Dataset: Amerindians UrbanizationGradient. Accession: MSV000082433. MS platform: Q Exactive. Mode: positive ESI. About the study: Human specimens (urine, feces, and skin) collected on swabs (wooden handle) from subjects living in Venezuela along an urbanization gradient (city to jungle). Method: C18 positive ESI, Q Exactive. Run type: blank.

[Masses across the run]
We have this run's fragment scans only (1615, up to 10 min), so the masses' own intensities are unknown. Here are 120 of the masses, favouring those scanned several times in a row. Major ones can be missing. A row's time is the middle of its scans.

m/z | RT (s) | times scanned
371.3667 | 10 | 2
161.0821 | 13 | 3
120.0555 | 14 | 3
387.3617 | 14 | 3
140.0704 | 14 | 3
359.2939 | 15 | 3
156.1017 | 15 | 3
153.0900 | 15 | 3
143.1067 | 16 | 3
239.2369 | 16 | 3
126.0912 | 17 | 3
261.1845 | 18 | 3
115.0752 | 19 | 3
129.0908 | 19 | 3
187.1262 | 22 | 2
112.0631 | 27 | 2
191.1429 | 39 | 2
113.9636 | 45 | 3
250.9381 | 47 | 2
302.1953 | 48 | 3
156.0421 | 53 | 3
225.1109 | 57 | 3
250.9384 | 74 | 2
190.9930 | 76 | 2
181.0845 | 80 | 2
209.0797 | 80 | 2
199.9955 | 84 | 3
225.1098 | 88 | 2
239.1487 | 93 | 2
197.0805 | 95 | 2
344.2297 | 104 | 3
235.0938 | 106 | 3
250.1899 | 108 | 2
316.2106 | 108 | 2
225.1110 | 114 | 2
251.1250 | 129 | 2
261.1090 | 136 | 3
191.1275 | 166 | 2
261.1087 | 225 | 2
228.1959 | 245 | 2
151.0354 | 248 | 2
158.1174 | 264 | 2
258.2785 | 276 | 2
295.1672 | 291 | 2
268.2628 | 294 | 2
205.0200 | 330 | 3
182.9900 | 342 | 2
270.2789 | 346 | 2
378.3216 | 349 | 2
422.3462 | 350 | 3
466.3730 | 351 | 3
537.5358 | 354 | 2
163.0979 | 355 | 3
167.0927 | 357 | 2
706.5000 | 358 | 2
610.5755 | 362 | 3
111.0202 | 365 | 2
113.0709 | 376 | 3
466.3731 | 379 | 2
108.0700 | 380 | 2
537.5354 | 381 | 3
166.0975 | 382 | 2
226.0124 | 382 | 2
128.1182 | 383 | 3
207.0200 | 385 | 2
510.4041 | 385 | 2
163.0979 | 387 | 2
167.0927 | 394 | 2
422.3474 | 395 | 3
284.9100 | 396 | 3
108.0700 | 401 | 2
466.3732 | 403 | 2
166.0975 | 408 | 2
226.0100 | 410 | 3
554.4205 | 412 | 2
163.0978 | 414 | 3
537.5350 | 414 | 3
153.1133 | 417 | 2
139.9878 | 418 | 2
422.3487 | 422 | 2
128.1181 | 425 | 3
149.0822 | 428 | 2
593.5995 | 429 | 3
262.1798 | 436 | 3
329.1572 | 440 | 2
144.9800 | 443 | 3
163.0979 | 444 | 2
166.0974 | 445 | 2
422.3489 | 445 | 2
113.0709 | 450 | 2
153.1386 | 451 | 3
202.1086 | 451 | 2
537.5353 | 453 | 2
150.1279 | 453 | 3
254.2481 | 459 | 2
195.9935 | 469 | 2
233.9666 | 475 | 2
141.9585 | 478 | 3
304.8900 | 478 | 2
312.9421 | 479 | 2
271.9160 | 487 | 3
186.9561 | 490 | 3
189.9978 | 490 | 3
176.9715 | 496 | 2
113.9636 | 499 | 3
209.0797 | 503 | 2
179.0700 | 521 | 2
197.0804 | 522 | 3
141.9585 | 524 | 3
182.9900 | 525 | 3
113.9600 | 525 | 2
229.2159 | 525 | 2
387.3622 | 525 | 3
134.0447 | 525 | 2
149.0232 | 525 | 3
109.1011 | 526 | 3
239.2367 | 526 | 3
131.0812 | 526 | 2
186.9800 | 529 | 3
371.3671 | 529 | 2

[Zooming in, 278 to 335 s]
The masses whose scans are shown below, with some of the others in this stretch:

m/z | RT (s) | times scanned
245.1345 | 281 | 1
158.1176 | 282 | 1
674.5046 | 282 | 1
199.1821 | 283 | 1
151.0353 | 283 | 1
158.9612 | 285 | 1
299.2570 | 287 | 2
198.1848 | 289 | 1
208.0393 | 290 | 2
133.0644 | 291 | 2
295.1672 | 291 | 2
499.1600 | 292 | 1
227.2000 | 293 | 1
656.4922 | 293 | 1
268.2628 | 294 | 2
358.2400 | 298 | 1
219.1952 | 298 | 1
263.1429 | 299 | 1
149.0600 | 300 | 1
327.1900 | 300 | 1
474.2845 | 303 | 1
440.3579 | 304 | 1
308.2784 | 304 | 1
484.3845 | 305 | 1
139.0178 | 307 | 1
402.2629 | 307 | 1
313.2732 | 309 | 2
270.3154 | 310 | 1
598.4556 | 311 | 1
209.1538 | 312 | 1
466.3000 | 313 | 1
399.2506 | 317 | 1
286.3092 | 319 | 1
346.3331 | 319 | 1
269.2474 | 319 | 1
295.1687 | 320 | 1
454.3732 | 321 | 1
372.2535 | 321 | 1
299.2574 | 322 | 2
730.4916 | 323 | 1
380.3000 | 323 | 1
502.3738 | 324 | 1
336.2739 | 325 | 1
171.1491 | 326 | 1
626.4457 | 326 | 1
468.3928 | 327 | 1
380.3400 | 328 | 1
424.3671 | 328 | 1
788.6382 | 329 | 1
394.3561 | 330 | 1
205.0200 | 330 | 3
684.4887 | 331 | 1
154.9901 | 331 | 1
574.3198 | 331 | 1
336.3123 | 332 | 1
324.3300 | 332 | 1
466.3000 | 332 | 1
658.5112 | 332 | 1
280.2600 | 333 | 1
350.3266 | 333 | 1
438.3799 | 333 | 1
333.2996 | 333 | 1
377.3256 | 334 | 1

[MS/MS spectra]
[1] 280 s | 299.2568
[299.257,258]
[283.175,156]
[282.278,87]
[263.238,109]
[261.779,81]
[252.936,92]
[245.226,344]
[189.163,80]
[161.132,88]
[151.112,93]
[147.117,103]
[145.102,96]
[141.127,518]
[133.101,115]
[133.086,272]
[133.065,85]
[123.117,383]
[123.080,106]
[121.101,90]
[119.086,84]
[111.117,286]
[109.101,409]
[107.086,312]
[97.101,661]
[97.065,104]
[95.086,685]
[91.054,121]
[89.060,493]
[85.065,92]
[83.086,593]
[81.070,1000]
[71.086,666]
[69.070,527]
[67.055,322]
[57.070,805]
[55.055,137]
C18H35O3+; most likely C18H34O3 as [M+H]+. No structure assigned. Estimated probability 0.80.
Ranked candidates for C18H34O3 [M+H]+: 9-Oxooctadecanoic acid, CCCCCCCCCC(=O)CCCCCCCC(=O)O, p=0.46 | 10-Oxooctadecanoic acid, CCCCCCCCC(=O)CCCCCCCCC(=O)O, p=0.05 | FA 18:1+1O, CCCCCCCCC1OC1CCCCCCCC(=O)O, p=0.04 | other, p=0.45
Peak assignments: 55.055 C4H7+ | 57.070 C4H9+ | 67.055 C5H7+ | 69.070 C5H9+ | 71.086 C5H11+ | 81.070 C6H9+ | 83.086 C6H11+ | 85.065 C5H9O+ | 91.054 C7H7+ | 95.086 C7H11+ | 97.065 C6H9O+ | 97.101 C7H13+ | 107.086 C8H11+ | 109.101 C8H13+ | 111.117 C8H15+ | 119.086 C9H11+ | 121.101 C9H13+ | 123.080 C8H11O+ | 123.117 C9H15+ | 133.101 C10H13+ | 141.127 C9H17O+ | 145.102 C11H13+ | 147.117 C11H15+ | 151.112 C10H15O+ | 161.132 C12H17+ | 245.226 C18H29+ loss of 3 H2O | 263.238 C18H31O+ loss of 2 H2O | 299.257 C18H35O3+ (precursor)

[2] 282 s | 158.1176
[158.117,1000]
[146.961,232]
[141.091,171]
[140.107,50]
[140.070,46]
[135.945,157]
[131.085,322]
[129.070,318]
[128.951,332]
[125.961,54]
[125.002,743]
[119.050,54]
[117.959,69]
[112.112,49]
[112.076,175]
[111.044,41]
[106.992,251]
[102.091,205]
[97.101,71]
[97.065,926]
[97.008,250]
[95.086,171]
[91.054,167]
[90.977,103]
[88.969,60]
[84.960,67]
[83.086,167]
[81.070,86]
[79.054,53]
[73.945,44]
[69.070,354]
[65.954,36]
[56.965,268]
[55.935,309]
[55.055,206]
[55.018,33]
Ion formula C8H16NO2+; adduct and structure open. This scan alone may not settle the call.

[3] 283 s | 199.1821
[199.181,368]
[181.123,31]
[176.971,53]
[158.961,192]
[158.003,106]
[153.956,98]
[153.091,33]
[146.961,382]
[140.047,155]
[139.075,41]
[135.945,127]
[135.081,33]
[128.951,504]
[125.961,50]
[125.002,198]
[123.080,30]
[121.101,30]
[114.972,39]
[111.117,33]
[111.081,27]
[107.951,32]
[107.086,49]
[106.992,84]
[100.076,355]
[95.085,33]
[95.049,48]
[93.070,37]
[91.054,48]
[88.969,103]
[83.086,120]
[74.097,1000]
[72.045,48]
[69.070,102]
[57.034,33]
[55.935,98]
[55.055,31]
Fragments with one fitting formula: 83.086 C6H11+, 74.097 C4H12N+, 69.070 C5H9+. No confident formula. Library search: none.

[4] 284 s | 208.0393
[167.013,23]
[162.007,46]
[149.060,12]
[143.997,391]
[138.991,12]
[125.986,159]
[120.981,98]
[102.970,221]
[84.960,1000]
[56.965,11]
Reads as calcium adduct ion (CaC7H10N3O2+). Estimated probability 0.80.

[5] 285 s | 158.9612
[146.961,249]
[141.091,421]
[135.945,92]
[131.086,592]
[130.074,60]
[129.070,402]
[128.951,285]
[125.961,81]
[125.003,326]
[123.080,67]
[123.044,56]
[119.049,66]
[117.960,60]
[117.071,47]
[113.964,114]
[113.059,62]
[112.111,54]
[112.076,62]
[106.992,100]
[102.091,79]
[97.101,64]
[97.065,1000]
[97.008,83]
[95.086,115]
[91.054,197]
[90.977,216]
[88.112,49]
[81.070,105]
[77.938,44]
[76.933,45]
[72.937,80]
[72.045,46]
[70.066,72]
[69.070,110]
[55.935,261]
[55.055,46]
Reads as iron adduct ion (FeC3H5NO3+). This scan alone may not settle the call. Estimated probability 0.95.

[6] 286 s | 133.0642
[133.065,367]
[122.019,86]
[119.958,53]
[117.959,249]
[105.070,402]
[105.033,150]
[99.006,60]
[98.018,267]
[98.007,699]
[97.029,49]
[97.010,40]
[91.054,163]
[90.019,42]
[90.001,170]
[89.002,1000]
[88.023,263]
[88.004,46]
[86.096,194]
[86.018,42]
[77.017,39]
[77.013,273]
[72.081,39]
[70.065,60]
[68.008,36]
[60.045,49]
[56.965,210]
Neutral losses: CO to 105.070, C2H4 to 105.033, C2H2O to 91.054. Fragments with one fitting formula: 105.070 C8H9+, 91.054 C7H7+, 86.096 C5H12N+, 70.065 C4H8N+. Often a marker: 91.054 (benzyl or tropylium), 86.096 (leucine or isoleucine immonium); isomers are possible. No confident formula. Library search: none.

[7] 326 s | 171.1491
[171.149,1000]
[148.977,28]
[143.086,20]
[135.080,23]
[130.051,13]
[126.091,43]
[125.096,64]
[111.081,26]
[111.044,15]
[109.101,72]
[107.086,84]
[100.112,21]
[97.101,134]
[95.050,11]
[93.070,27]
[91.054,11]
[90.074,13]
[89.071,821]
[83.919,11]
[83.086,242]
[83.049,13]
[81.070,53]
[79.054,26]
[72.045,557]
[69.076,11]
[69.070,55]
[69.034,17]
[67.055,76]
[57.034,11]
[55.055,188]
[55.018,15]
C9H19N2O+; most likely C9H18N2O as [M+H]+. No structure assigned. Estimated probability 0.89.
Ranked candidates for C9H18N2O [M+H]+: 3-Cyclohexyl-1,1-dimethylurea, CN(C)C(=O)NC1CCCCC1, p=0.24 | other, p=0.76
Peak assignments: 55.055 C4H7+ | 67.055 C5H7+ | 69.070 C5H9+ | 72.045 C3H6NO+ loss of C6H13N | 81.070 C6H9+ loss of C3H10N2O | 83.086 C6H11+ loss of C3H8N2O | 89.071 C3H9N2O+ loss of C6H10 | 97.101 C7H13+ loss of C2H6N2O | 107.086 C8H11+ | 109.101 C8H13+ loss of CH6N2O | 125.096 C8H13O+ loss of CH6N2 | 126.091 C7H12NO+ loss of C2H7N | 171.149 C9H19N2O+ (precursor)

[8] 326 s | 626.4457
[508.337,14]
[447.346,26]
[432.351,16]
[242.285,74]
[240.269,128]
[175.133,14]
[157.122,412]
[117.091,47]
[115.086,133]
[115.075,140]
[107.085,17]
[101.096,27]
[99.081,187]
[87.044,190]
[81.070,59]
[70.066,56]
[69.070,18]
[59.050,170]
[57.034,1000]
C31H64NO11+; most likely C31H60O11 as [M+NH4]+. No structure assigned. Estimated probability 0.86.
Peak assignments: 57.034 C3H5O+ | 59.050 C3H7O+ | 81.070 C6H9+ | 87.044 C4H7O2+ | 99.081 C6H11O+ | 115.075 C6H11O2+ | 117.091 C6H13O2+ | 157.122 C9H17O2+ | 240.269 C16H34N+ | 242.285 C16H36N+

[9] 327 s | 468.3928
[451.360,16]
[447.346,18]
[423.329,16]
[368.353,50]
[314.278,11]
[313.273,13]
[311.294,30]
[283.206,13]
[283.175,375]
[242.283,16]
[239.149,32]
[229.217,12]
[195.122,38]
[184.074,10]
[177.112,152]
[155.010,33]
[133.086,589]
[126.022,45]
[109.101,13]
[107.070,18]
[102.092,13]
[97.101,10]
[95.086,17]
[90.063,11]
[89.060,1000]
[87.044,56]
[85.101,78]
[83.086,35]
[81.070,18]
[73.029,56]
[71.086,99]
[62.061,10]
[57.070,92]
C24H54NO7+; most likely C24H50O7 as [M+NH4]+. No structure assigned. Estimated probability 0.82. Class: Organooxygen compounds.
Ranked candidates for C24H50O7 [M+NH4]+: Hexaethylene glycol monododecyl ether, CCCCCCCCCCCCOCCOCCOCCOCCOCCOCCO, p=0.38 | CCCCCCCCCCC(C)OCCOCCOCCOCCOCCOCCO (in silico), p=0.05 | other, p=0.57
Peak assignments: 57.070 C4H9+ | 71.086 C5H11+ | 73.029 C3H5O2+ | 85.101 C6H13+ | 87.044 C4H7O2+ | 283.175 C12H27O7+ | 368.353 C23H46NO2+

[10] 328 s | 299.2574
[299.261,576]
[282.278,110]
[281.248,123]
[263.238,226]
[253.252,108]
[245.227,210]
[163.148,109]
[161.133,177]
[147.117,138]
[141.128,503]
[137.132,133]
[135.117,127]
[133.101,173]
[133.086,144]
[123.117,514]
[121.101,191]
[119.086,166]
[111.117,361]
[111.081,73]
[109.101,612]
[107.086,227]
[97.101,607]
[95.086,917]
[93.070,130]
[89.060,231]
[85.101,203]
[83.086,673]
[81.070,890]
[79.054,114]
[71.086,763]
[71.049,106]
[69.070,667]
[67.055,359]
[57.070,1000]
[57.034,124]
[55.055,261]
Neutral losses: H2O to 281.248, CH2O2 to 253.252, 3 H2O to 245.227. Fragments with one fitting formula: 137.132 C10H17+, 123.117 C9H15+, 111.117 C8H15+, 109.101 C8H13+, 97.101 C7H13+, 95.086 C7H11+, 93.070 C7H9+, 89.060 C4H9O2+, 85.101 C6H13+, 83.086 C6H11+, 81.070 C6H9+, 79.054 C6H7+, 71.086 C5H11+, 69.070 C5H9+, 67.055 C5H7+, 57.070 C4H9+, 57.034 C3H5O+, 55.055 C4H7+. Often a marker: 89.060 (polyethylene glycol unit); isomers are possible. No confident formula. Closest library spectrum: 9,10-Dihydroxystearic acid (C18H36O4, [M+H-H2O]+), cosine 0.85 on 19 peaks; too weak to name it. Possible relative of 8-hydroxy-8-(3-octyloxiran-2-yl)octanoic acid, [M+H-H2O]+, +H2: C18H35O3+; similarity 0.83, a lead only.

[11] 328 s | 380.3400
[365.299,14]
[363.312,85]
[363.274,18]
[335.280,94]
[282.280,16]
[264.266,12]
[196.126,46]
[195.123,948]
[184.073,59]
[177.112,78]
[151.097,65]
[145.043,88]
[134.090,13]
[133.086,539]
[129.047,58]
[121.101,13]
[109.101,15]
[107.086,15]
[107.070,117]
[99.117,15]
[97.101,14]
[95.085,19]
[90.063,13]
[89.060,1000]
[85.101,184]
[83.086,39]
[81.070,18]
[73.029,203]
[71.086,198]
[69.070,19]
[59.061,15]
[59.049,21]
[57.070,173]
Fragments with one fitting formula: 107.070 C4H11O3+, 89.060 C4H9O2+, 85.101 C6H13+, 73.029 C3H5O2+, 71.086 C5H11+, 57.070 C4H9+. Often a marker: 89.060 (polyethylene glycol unit); isomers are possible. No confident formula. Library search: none.

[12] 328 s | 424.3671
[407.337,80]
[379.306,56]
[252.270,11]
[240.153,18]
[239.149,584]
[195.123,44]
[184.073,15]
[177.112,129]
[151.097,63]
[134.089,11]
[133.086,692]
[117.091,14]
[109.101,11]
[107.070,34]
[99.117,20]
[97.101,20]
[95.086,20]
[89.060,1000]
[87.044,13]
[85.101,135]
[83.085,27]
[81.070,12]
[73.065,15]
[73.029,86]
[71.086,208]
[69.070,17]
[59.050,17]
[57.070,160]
Fragments with one fitting formula: 89.060 C4H9O2+, 85.101 C6H13+, 73.029 C3H5O2+, 71.086 C5H11+, 57.070 C4H9+. Often a marker: 89.060 (polyethylene glycol unit); isomers are possible. No confident formula. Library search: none.

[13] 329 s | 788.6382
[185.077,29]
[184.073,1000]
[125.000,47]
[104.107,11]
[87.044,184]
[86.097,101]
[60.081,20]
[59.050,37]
Fragments with one fitting formula: 87.044 C4H7O2+, 86.097 C5H12N+. No confident formula. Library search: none.

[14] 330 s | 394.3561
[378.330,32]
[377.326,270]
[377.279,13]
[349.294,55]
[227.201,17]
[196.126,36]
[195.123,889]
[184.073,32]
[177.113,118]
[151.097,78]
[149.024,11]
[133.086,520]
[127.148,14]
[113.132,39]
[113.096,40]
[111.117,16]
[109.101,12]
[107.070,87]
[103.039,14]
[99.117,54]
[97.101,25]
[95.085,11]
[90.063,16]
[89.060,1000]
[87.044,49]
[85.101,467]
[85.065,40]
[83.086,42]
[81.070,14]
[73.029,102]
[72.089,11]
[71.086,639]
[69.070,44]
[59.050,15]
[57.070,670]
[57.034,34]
Fragments with one fitting formula: 107.070 C4H11O3+, 99.117 C7H15+, 89.060 C4H9O2+, 85.101 C6H13+, 73.029 C3H5O2+, 71.086 C5H11+, 57.070 C4H9+. Often a marker: 89.060 (polyethylene glycol unit); isomers are possible. No confident formula. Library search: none.

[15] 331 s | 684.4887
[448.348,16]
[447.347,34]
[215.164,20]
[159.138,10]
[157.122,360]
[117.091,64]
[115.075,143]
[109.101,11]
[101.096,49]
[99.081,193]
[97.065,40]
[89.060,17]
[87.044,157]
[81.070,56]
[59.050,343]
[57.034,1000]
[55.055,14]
Best ion formula, uncertain: C34H70NO12+. Estimated probability 0.79.
Peak assignments: 57.034 C3H5O+ | 59.050 C3H7O+ | 81.070 C6H9+ | 87.044 C4H7O2+ | 99.081 C6H11O+ | 101.096 C6H13O+ | 115.075 C6H11O2+ | 117.091 C6H13O2+ | 157.122 C9H17O2+

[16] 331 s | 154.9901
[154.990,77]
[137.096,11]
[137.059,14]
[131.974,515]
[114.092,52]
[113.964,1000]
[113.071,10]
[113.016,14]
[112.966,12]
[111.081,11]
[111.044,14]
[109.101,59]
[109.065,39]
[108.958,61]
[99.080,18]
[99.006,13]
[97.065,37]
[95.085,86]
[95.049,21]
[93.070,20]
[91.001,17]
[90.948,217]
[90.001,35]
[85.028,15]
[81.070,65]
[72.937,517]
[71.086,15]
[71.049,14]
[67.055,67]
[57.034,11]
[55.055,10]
Likely inorganic or metal-containing ion. Estimated probability 0.80.

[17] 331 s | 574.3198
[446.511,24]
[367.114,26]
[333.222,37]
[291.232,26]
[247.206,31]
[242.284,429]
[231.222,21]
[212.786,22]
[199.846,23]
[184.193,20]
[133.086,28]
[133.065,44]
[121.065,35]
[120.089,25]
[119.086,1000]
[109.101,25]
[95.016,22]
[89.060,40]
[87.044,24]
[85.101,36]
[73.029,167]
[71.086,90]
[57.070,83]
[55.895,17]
Best ion formula, uncertain: C28H48NO11+. This spectrum alone may not be enough to confirm it. Estimated probability 0.62.
Peak assignments: 57.070 C4H9+ | 71.086 C5H11+ | 73.029 C3H5O2+ | 89.060 C4H9O2+ | 119.086 C9H11+ | 133.065 C9H9O+ | 242.284 C16H36N+

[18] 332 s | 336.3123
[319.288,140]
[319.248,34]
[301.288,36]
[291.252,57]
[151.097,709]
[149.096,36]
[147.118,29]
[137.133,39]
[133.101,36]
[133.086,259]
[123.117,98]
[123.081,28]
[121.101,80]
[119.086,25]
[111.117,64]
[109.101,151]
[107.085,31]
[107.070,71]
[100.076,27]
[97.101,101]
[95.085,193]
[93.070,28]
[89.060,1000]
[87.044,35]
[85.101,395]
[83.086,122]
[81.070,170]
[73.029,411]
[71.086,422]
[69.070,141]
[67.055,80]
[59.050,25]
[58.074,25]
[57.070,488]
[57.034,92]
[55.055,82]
[M+NH4]+ of C18H38O4; probably Triethylene Glycol Monododecyl Ether, CCCCCCCCCCCCOCCOCCOCCO or a near isomer. Estimated probability 0.76.
Peak assignments: 55.055 C4H7+ | 57.034 C3H5O+ | 57.070 C4H9+ | 67.055 C5H7+ | 69.070 C5H9+ | 71.086 C5H11+ | 73.029 C3H5O2+ | 81.070 C6H9+ | 83.086 C6H11+ | 85.101 C6H13+ | 95.085 C7H11+ | 97.101 C7H13+ | 107.070 C4H11O3+ | 109.101 C8H13+ | 111.117 C8H15+ | 121.101 C9H13+ | 123.117 C9H15+ | 151.097 C6H15O4+ | 291.252 C16H35O4+ loss of C2H7N

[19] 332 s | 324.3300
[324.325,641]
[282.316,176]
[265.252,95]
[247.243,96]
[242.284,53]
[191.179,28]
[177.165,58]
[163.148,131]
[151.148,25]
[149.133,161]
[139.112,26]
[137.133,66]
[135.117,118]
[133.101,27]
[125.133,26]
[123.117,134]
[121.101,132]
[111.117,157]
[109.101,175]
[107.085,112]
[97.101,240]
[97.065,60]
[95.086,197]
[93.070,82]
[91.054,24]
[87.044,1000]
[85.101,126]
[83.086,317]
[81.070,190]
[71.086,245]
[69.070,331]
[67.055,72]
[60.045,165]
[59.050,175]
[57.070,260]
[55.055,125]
Fragments with one fitting formula: 123.117 C9H15+, 121.101 C9H13+, 111.117 C8H15+, 109.101 C8H13+, 107.085 C8H11+, 97.101 C7H13+, 95.086 C7H11+, 93.070 C7H9+, 87.044 C4H7O2+, 85.101 C6H13+, 83.086 C6H11+, 81.070 C6H9+, 71.086 C5H11+, 69.070 C5H9+, 67.055 C5H7+, 60.045 C2H6NO+, 59.050 C3H7O+, 57.070 C4H9+, 55.055 C4H7+. No confident formula. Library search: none.

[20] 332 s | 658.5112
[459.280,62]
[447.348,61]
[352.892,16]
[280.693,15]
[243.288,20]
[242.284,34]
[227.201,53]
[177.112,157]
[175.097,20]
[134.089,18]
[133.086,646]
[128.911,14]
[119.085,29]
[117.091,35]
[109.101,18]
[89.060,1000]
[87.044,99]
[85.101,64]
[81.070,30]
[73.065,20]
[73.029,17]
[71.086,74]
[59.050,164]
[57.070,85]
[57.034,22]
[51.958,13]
C33H72NO11+; most likely C33H68O11 as [M+NH4]+. No structure assigned. Estimated probability 0.76. Class: Organooxygen compounds.
Ranked candidates for C33H68O11 [M+NH4]+: C13-Alcohol-10-ethoxylate, CCCCCCCCCCCCCOCCOCCOCCOCCOCCOCCOCCOCCOCCOCCO, p=0.23 | CCCCCCCCCCCC(C)OCCOCCOCCOCCOCCOCCOCCOCCOCCOCCO, p=0.20 | CC(C)CCCCCCCCCCOCCOCCOCCOCCOCCOCCOCCOCCOCCOCCO, p=0.05 | other, p=0.52
Peak assignments: 57.070 C4H9+ | 59.050 C3H7O+ | 71.086 C5H11+ | 85.101 C6H13+ | 87.044 C4H7O2+ | 89.060 C4H9O2+ | 133.086 C6H13O3+ | 177.112 C8H17O4+ | 227.201 C14H27O2+ | 459.280 C20H43O11+

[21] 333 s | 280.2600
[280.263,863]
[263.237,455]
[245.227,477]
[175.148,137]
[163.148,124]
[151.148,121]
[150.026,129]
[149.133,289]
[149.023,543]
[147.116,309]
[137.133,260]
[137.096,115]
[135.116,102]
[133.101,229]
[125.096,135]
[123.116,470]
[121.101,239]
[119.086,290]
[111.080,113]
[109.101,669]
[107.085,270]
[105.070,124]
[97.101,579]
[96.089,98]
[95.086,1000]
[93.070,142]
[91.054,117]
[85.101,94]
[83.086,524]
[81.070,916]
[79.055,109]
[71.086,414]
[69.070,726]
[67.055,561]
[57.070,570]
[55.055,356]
Fragments with one fitting formula: 85.101 C6H13+, 79.055 C6H7+, 71.086 C5H11+, 69.070 C5H9+, 67.055 C5H7+, 57.070 C4H9+, 55.055 C4H7+. No confident formula. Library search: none.

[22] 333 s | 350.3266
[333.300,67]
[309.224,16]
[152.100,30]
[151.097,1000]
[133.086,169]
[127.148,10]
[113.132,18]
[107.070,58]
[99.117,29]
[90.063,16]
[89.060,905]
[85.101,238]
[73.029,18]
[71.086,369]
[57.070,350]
Tentatively 2-[2-(2-tridecoxyethoxy)ethoxy]ethanol, CCCCCCCCCCCCCOCCOCCOCCO or a related isomer (C19H40O4, [M+NH4]+). Estimated probability 0.59. Class: Organooxygen compounds.
Peak assignments: 57.070 C4H9+ | 71.086 C5H11+ | 85.101 C6H13+ | 107.070 C4H11O3+ | 151.097 C6H15O4+ | 333.300 C19H41O4+ loss of NH3

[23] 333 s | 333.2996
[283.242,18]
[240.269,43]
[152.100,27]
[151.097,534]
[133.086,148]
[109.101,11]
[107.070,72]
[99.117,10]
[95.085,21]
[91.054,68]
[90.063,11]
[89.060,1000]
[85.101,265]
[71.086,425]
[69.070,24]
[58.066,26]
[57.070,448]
Comes out with scan 22, and together they fit one molecule, C19H40O4, as [M+NH4]+ there and [M+H]+ here. Tentatively 2-[2-(2-tridecoxyethoxy)ethoxy]ethanol, CCCCCCCCCCCCCOCCOCCOCCO or a related isomer (C19H40O4, [M+H]+). Estimated probability 0.65. Class: Organooxygen compounds.
Peak assignments: 57.070 C4H9+ | 71.086 C5H11+ | 85.101 C6H13+ | 91.054 C7H7+ | 107.070 C4H11O3+ | 151.097 C6H15O4+

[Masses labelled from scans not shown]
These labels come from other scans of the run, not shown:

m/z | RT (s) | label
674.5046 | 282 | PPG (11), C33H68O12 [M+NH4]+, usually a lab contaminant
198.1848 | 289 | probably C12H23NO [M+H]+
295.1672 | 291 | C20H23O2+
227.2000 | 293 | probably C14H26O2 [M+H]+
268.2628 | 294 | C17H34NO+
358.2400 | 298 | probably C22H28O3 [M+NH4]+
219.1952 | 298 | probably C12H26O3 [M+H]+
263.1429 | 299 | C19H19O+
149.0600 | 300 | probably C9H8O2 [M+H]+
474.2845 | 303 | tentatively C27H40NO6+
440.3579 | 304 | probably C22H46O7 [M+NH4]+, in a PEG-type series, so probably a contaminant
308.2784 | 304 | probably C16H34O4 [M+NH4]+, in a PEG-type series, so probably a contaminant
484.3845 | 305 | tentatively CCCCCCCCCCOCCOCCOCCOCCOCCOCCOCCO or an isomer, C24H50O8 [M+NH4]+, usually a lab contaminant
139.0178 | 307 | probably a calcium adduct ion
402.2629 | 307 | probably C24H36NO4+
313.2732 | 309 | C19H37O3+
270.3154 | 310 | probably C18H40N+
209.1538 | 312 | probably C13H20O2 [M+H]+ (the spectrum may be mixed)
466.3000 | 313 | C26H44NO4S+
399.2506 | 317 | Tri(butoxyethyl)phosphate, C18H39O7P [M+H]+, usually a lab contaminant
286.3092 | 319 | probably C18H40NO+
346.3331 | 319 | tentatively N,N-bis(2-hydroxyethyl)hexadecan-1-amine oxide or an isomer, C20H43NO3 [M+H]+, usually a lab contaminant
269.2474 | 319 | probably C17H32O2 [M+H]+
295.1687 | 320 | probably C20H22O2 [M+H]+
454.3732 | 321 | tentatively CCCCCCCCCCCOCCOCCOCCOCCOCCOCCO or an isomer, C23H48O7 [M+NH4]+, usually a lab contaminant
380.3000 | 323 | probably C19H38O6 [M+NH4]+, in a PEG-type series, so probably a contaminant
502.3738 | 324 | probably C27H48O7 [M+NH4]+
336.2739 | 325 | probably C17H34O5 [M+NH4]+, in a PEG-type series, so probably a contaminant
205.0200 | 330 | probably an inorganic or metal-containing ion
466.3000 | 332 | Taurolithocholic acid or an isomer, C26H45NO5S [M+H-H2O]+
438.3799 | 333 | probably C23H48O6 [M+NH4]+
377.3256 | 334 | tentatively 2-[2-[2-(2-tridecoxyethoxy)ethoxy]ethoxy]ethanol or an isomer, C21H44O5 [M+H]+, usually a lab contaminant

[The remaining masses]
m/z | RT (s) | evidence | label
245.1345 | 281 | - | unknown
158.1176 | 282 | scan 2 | probably C8H16NO2+
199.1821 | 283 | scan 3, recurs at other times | unknown (perhaps background, or a peak's tail)
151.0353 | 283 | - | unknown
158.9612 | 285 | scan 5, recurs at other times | probably an iron adduct ion (perhaps background, or a peak's tail)
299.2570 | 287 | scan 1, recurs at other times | probably C18H34O3 [M+H]+ (perhaps background, or a peak's tail)
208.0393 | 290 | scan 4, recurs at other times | probably a calcium adduct ion (perhaps background, or a peak's tail)
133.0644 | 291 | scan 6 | unknown
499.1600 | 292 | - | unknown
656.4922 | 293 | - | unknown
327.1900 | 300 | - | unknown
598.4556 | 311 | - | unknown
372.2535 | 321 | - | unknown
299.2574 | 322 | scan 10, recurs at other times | unknown (perhaps background, or a peak's tail)
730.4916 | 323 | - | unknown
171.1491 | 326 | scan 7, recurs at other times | probably C9H18N2O [M+H]+ (perhaps background, or a peak's tail)
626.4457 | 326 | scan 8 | probably C31H60O11 [M+NH4]+
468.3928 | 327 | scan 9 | probably C24H50O7 [M+NH4]+
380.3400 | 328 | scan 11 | unknown
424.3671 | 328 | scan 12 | unknown
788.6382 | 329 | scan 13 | unknown
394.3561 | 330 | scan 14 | unknown
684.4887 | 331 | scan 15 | tentatively C34H70NO12+
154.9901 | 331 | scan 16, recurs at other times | probably an inorganic or metal-containing ion (perhaps background, or a peak's tail)
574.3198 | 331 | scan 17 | tentatively C28H48NO11+
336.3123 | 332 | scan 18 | likely Triethylene Glycol Monododecyl Ether or an isomer, C18H38O4 [M+NH4]+, usually a lab contaminant
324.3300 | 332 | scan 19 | unknown
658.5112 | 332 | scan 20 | probably C33H68O11 [M+NH4]+
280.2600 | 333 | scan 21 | unknown
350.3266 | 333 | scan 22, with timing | probably [M+NH4]+ of the molecule that gives 333.2996 (tentatively 2-[2-(2-tridecoxyethoxy)ethoxy]ethanol or an isomer), usually a lab contaminant
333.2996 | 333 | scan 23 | tentatively 2-[2-(2-tridecoxyethoxy)ethoxy]ethanol or an isomer, C19H40O4 [M+H]+, usually a lab contaminant

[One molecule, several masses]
- At 333 s, 2 masses probably come from one molecule, tentatively 2-[2-(2-tridecoxyethoxy)ethoxy]ethanol or an isomer (C19H40O4), usually a lab contaminant: 333.2996 [M+H]+ and 350.3266 [M+NH4]+.